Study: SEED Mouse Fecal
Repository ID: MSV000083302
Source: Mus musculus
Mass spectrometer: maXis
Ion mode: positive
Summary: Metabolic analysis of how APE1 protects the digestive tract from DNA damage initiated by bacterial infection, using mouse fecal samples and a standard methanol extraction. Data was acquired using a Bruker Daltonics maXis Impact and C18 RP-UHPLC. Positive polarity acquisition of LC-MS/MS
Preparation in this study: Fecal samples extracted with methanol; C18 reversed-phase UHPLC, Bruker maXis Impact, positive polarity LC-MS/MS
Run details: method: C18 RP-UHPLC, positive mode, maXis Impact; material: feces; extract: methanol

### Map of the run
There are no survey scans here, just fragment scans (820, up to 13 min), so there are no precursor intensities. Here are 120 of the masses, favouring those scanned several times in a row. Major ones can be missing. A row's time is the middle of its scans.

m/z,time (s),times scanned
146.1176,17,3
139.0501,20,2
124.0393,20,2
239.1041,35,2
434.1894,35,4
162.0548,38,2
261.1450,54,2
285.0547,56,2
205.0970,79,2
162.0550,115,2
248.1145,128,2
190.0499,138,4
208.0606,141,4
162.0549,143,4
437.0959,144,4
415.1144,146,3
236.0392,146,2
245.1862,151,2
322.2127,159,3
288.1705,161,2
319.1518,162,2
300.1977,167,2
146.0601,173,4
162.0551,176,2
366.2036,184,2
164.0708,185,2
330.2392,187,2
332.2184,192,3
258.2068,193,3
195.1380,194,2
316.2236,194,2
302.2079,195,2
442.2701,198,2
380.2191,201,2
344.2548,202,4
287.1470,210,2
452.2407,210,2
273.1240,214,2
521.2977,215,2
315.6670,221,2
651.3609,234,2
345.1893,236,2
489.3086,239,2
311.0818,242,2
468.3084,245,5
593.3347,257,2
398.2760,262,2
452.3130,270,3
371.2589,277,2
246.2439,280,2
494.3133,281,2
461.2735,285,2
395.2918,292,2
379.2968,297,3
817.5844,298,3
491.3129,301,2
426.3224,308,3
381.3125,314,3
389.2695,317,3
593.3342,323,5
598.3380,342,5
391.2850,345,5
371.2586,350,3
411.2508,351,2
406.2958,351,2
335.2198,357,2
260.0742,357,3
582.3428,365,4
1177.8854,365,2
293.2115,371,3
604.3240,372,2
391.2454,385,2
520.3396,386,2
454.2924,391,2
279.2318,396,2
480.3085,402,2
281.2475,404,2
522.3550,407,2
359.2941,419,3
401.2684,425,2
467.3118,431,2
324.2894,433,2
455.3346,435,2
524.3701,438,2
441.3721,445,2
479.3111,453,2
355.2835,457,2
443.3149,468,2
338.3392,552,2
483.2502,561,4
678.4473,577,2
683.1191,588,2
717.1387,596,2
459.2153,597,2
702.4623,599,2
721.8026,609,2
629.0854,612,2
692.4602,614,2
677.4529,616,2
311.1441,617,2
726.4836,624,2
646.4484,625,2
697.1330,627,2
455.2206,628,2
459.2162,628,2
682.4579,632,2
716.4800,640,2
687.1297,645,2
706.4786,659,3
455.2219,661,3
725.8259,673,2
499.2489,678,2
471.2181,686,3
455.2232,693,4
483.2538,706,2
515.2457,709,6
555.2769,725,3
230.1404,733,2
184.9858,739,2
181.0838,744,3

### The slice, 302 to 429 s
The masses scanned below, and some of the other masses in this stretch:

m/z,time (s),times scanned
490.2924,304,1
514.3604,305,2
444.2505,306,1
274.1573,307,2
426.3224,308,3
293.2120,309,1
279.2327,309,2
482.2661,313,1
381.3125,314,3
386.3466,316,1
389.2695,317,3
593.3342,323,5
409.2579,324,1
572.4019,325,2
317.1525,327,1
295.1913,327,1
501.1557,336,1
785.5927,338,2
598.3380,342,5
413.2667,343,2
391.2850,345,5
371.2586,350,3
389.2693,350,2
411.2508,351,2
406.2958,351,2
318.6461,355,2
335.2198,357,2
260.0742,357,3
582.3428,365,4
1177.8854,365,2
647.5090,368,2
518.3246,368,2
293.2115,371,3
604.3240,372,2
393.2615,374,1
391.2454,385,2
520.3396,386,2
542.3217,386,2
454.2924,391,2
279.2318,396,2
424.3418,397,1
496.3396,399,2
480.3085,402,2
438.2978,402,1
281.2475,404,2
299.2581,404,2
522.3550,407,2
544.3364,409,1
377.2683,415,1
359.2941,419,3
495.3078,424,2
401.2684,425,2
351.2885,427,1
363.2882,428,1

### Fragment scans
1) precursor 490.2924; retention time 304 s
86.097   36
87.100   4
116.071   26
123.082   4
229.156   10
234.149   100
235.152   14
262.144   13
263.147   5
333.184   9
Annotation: Tentative formulas, best first: C26H40N3O6+ 0.13. Low-mass fragments fit 116.071 C5H10NO2+, 86.097 C5H12N+. Commonly read as 86.097 (leucine or isoleucine immonium), though other structures fit.

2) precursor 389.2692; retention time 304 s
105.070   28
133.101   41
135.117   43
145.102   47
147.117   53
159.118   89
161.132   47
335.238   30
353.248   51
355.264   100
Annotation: The ion is C24H37O4+. Confidence 0.99.
Peak assignments:
105.070: C8H9+
133.101: C10H13+
135.117: C10H15+
145.102: C11H13+
147.117: C11H15+
159.118: C12H15+
161.132: C12H17+
335.238: C24H31O+
353.248: C24H33O2+

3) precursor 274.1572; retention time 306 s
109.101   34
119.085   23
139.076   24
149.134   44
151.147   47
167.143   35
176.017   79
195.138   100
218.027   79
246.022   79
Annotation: Low-mass fragments fit 149.134 C11H17+, 119.085 C9H11+, 109.101 C8H13+.

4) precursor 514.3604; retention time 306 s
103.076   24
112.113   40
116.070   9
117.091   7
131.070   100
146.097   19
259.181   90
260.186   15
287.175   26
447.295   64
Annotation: Best ion formula, uncertain: C24H52NO10+. A better scan would help confirm this. Confidence 0.72.
Peak assignments:
103.076: C5H11O2+
117.091: C6H13O2+
131.070: C6H11O3+
447.295: C23H43O8+

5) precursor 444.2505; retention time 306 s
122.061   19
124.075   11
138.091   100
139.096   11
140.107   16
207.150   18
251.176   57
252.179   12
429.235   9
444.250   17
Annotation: Tentative formulas, best first: C24H34N3O5+ 0.13. Low-mass fragments fit 122.061 C7H8NO+.

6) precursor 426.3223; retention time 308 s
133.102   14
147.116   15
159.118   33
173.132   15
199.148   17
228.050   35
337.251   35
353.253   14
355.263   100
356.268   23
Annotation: Tentatively Muricholic acid, CC(CCC(=O)O)C1CCC2C3C(O)C(O)C4CC(O)CCC4(C)C3CCC12C (C24H40O5, [M+NH4]+). Confidence 0.69.
Peak assignments:
133.102: C10H13+
159.118: C12H15+
173.132: C13H17+
199.148: C15H19+
337.251: C24H33O+
355.263: C24H35O2+
Candidates for C24H40O5 [M+NH4]+, with the chance of each:
Muricholic acid, CC(CCC(=O)O)C1CCC2C3C(O)C(O)C4CC(O)CCC4(C)C3CCC12C: 0.69
CC(CCC(=O)O)C1CCC2C3C(O)CC4CC(O)CCC4(C)C3C(O)CC12C: 0.05
something else: 0.26

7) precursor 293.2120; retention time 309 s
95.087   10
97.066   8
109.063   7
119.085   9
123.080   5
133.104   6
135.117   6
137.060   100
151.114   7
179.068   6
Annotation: C18H29O3+; most likely C18H28O3 as [M+H]+. No structure assigned. Confidence 0.76.
Peak assignments:
95.087: C7H11+
97.066: C6H9O+
119.085: C9H11+
123.080: C8H11O+
135.117: C10H15+
137.060: C8H9O2+

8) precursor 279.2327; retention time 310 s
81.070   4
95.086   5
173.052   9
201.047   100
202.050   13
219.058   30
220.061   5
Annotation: The ion is C18H31O2+. A better scan would help confirm this. Much of the strong signal is not assigned to this ion.

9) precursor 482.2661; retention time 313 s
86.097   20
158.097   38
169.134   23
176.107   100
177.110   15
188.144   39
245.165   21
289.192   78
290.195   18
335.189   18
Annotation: Tentative formulas, best first: C27H36N3O5+ 0.12. Low-mass fragments fit 158.097 C11H12N+, 86.097 C5H12N+. Commonly read as 86.097 (leucine or isoleucine immonium), though other structures fit.

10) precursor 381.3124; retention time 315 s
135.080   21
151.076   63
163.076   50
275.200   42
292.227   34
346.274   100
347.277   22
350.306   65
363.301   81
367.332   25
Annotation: Best ion formula, uncertain: C22H41N2O3+. Confidence 0.55.
Peak assignments:
135.080: C9H11O+
151.076: C9H11O2+
163.076: C10H11O2+
292.227: C18H30NO2+
346.274: C22H36NO2+
363.301: C22H39N2O2+

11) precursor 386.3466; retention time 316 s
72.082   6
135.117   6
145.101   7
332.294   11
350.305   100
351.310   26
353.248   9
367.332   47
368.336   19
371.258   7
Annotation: Low-mass fragments fit 145.101 C11H13+, 135.117 C10H15+, 72.082 C4H10N+.

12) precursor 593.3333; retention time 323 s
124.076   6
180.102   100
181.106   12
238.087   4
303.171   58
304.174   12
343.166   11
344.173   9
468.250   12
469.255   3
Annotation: Tentatively Urobilinogen, CCC1=C(C)C(Cc2[nH]c(Cc3[nH]c(CC4NC(=O)C(C)=C4CC)c(C)c3CCC(=O)O)c(CCC(=O)O)c2C)NC1=O (C33H44N4O6, [M+H]+). Confidence 0.65.
Peak assignments:
124.076: C7H10NO+
180.102: C10H14NO2+
303.171: C17H23N2O3+
343.166: C19H23N2O4+
468.250: C26H34N3O5+
Candidates for C33H44N4O6 [M+H]+, with the chance of each:
Urobilinogen, CCC1=C(C)C(Cc2[nH]c(Cc3[nH]c(CC4NC(=O)C(C)=C4CC)c(C)c3CCC(=O)O)c(CCC(=O)O)c2C)NC1=O: 0.65
CCC1=C(C)C(Cc2[nH]c(Cc3[nH]c(CC4NC(=O)C(CC)=C4C)c(C)c3CCC(=O)O)c(CCC(=O)O)c2C)NC1=O: 0.06
something else: 0.29

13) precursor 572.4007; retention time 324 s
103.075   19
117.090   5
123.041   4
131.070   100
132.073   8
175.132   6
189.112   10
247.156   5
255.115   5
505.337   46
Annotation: C27H58NO11+; most likely C27H54O11 as [M+NH4]+. No structure assigned. Confidence 0.81.
Peak assignments:
103.075: C5H11O2+
117.090: C6H13O2+
131.070: C6H11O3+
175.132: C9H19O3+
189.112: C9H17O4+
247.156: C12H23O5+
505.337: C26H49O9+
Candidates for C27H54O11 [M+NH4]+, with the chance of each:
CC(O)COC(C)COC(C)COC(C)COC(C)COC(C)COC(C)COC(C)COC(C)C(=O)O (in silico): 0.16
CC(O)COC(C)COC(C)COC(C)C(=O)OC(C)COC(C)COC(C)COC(C)COC(C)CO: 0.15
CC(O)COC(C)COC(C)COC(C)COC(C)COC(C)COC(C)COC(C)COCCC(=O)O: 0.04
something else: 0.65

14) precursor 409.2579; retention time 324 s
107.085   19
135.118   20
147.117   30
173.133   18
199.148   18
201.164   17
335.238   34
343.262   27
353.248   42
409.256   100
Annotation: Best ion formula, uncertain: C23H37O6+. A better scan would help confirm this. Confidence 0.66.
Peak assignments:
107.085: C8H11+
135.118: C10H15+
147.117: C11H15+
173.133: C13H17+
199.148: C15H19+
201.164: C15H21+
409.256: C23H37O6+ (precursor)

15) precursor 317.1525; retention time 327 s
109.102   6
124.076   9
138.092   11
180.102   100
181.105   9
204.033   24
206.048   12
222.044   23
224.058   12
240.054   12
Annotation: Tentative formulas, best first: C14H25N2O4S+ 0.09. Low-mass fragments fit 138.092 C8H12NO+, 124.076 C7H10NO+, 109.102 C8H13+.

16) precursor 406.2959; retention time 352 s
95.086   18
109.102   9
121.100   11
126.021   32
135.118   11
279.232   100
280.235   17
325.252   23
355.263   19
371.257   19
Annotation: C24H40NO4+; most likely C24H36O4 as [M+NH4]+. No structure assigned. A better scan would help confirm this. Confidence 0.80.
Peak assignments:
95.086: C7H11+
109.102: C8H13+
135.118: C10H15+
279.232: C18H31O2+
325.252: C23H33O+
371.257: C24H35O3+
Candidates, with the chance of each:
3,12-Diketocholanic acid, CC(CCC(=O)O)C1CCC2C3CCC4CC(=O)CCC4(C)C3CC(=O)C12C as [M+NH4]+: 0.40
CC(CCC(N)=O)C1CCC2C3C(O)CC4CC(O)CCC4(C)C3CC(=O)C12C as [M+H]+: 0.03
7,12-Dioxo-5beta-cholan-24-oic acid, CC(CCC(=O)O)C1CCC2C3C(=O)CC4CCCCC4(C)C3CC(=O)C12C as [M+NH4]+: 0.03
something else: 0.54

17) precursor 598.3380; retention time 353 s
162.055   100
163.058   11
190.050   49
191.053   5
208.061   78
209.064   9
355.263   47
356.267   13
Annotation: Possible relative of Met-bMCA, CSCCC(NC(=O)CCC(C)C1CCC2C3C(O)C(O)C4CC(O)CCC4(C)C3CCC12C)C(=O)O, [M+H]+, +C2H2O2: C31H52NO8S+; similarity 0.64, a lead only.

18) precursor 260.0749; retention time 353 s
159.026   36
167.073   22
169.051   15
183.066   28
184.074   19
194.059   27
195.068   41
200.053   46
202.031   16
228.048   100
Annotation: C14H14NO2S+; most likely C14H13NO2S as [M+H]+. No structure assigned. Confidence 0.80.
Peak assignments:
159.026: C10H7S+
167.073: C12H9N+•
169.051: C11H7NO+•
194.059: C13H8NO+
195.068: C13H9NO+•
200.053: C12H10NS+
202.031: C11H8NOS+
228.048: C13H10NOS+
Candidates for C14H13NO2S [M+H]+, with the chance of each:
COC(=O)C1=CSC(C)c2c1[nH]c1ccccc21: 0.11
something else: 0.89

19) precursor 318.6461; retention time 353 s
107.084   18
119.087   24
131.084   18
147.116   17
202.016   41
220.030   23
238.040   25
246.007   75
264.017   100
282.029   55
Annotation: No confident match or formula.

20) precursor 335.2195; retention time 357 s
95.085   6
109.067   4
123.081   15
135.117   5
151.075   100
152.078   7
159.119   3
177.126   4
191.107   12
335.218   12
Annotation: Best ion formula, uncertain: C20H31O4+. A better scan would help confirm this. Confidence 0.73.
Peak assignments:
95.085: C7H11+
123.081: C8H11O+
135.117: C10H15+
151.075: C9H11O2+
191.107: C12H15O2+

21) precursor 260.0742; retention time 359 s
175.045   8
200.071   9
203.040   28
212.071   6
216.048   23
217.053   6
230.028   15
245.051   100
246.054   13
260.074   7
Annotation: C14H14NO2S+; most likely C14H13NO2S as [M+H]+. No structure assigned. Confidence 0.88.
Peak assignments:
200.071: C12H10NO2+
203.040: C11H9NOS+•
212.071: C13H10NO2+
216.048: C12H10NOS+
230.028: C12H8NO2S+
245.051: C13H11NO2S+•
260.074: C14H14NO2S+ (precursor)

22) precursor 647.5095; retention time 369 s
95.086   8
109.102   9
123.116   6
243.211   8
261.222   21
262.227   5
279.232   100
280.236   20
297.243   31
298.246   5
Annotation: Best ion formula, uncertain: C36H71O9+. Confidence 0.57.
Peak assignments:
95.086: C7H11+
109.102: C8H13+
123.116: C9H15+
243.211: C18H27+
261.222: C18H29O+
279.232: C18H31O2+
297.243: C18H33O3+

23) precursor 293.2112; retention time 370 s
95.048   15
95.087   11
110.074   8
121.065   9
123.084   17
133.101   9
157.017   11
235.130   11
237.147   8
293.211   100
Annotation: Best ion formula, uncertain: C18H29O3+. A better scan would help confirm this.

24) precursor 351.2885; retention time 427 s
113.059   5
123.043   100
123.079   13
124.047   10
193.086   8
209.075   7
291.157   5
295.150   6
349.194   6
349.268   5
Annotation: Best ion formula, uncertain: C22H39O3+. Confidence 0.76.
Peak assignments:
113.059: C6H9O2+
123.043: C7H7O2+

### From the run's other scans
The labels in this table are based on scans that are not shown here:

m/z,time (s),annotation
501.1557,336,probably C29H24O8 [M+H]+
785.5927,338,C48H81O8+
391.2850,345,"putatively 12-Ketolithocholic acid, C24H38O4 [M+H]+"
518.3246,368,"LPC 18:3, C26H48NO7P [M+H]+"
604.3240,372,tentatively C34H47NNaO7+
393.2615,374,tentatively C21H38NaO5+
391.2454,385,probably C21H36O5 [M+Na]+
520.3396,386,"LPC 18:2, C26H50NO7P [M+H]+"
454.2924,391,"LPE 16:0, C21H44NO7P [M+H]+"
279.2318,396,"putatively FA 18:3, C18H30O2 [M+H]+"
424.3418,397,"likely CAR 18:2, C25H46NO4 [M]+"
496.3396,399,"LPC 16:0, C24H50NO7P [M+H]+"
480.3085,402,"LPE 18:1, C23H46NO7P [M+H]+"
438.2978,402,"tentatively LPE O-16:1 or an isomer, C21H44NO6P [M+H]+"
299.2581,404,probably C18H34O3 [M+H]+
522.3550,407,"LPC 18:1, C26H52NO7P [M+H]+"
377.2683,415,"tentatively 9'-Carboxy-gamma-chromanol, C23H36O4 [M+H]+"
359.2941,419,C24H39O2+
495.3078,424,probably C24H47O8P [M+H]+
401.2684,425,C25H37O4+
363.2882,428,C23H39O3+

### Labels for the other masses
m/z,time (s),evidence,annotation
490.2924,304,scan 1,unassigned
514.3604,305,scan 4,tentatively C24H52NO10+
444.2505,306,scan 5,unassigned
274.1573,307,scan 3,unassigned
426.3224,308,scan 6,"tentatively Muricholic acid, C24H40O5 [M+NH4]+"
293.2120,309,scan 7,probably C18H28O3 [M+H]+
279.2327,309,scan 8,probably C18H31O2+ (the spectrum may be mixed)
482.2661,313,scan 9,unassigned
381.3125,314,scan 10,tentatively C22H41N2O3+
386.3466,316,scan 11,unassigned
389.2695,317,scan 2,C24H37O4+
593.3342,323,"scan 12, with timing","tentatively Urobilinogen, C33H44N4O6 [M+H]+, though it may just be [M+K]+ of the molecule that gives 572.4019 (C27H54O11)"
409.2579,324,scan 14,tentatively C23H37O6+
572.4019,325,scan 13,probably C27H54O11 [M+NH4]+
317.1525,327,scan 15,unassigned
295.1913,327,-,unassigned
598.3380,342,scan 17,unassigned
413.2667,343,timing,probably [M+Na]+ of the molecule that gives 391.2850 (putatively 12-Ketolithocholic acid)
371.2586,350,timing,probably [M+H-H2O]+ of the molecule that gives 406.2958 (C24H36O4)
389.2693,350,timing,probably [M+H]+ of the molecule that gives 406.2958 (C24H36O4)
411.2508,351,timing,probably [M+Na]+ of the molecule that gives 406.2958 (C24H36O4)
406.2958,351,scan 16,probably C24H36O4 [M+NH4]+
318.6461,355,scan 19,unassigned
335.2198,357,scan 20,tentatively C20H31O4+
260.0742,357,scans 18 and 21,probably C14H13NO2S [M+H]+
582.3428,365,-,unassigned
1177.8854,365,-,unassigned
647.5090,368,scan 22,tentatively C36H71O9+
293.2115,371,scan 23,tentatively C18H29O3+
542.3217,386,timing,probably [M+Na]+ of the molecule that gives 520.3396 (LPC 18:2)
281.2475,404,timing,probably [M+H-H2O]+ of the molecule that gives 299.2581 (C18H34O3)
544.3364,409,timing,probably [M+Na]+ of the molecule that gives 522.3550 (LPC 18:1)
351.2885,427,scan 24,tentatively C22H39O3+

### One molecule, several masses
- At 345 s, 2 masses probably come from one molecule, putatively 12-Ketolithocholic acid (C24H38O4): 391.2850 [M+H]+ and 413.2667 [M+Na]+.
- At 351 s, 4 masses probably come from one molecule, C24H36O4: 406.2958 [M+NH4]+, 389.2693 [M+H]+, 411.2508 [M+Na]+ and 371.2586 [M+H-H2O]+.
- At 386 s, 2 masses probably come from one molecule, LPC 18:2 (C26H50NO7P): 520.3396 [M+H]+ and 542.3217 [M+Na]+.
- At 404 s, 2 masses probably come from one molecule, C18H34O3: 299.2581 [M+H]+ and 281.2475 [M+H-H2O]+.
- At 407 s, 2 masses probably come from one molecule, LPC 18:1 (C26H52NO7P): 522.3550 [M+H]+ and 544.3364 [M+Na]+.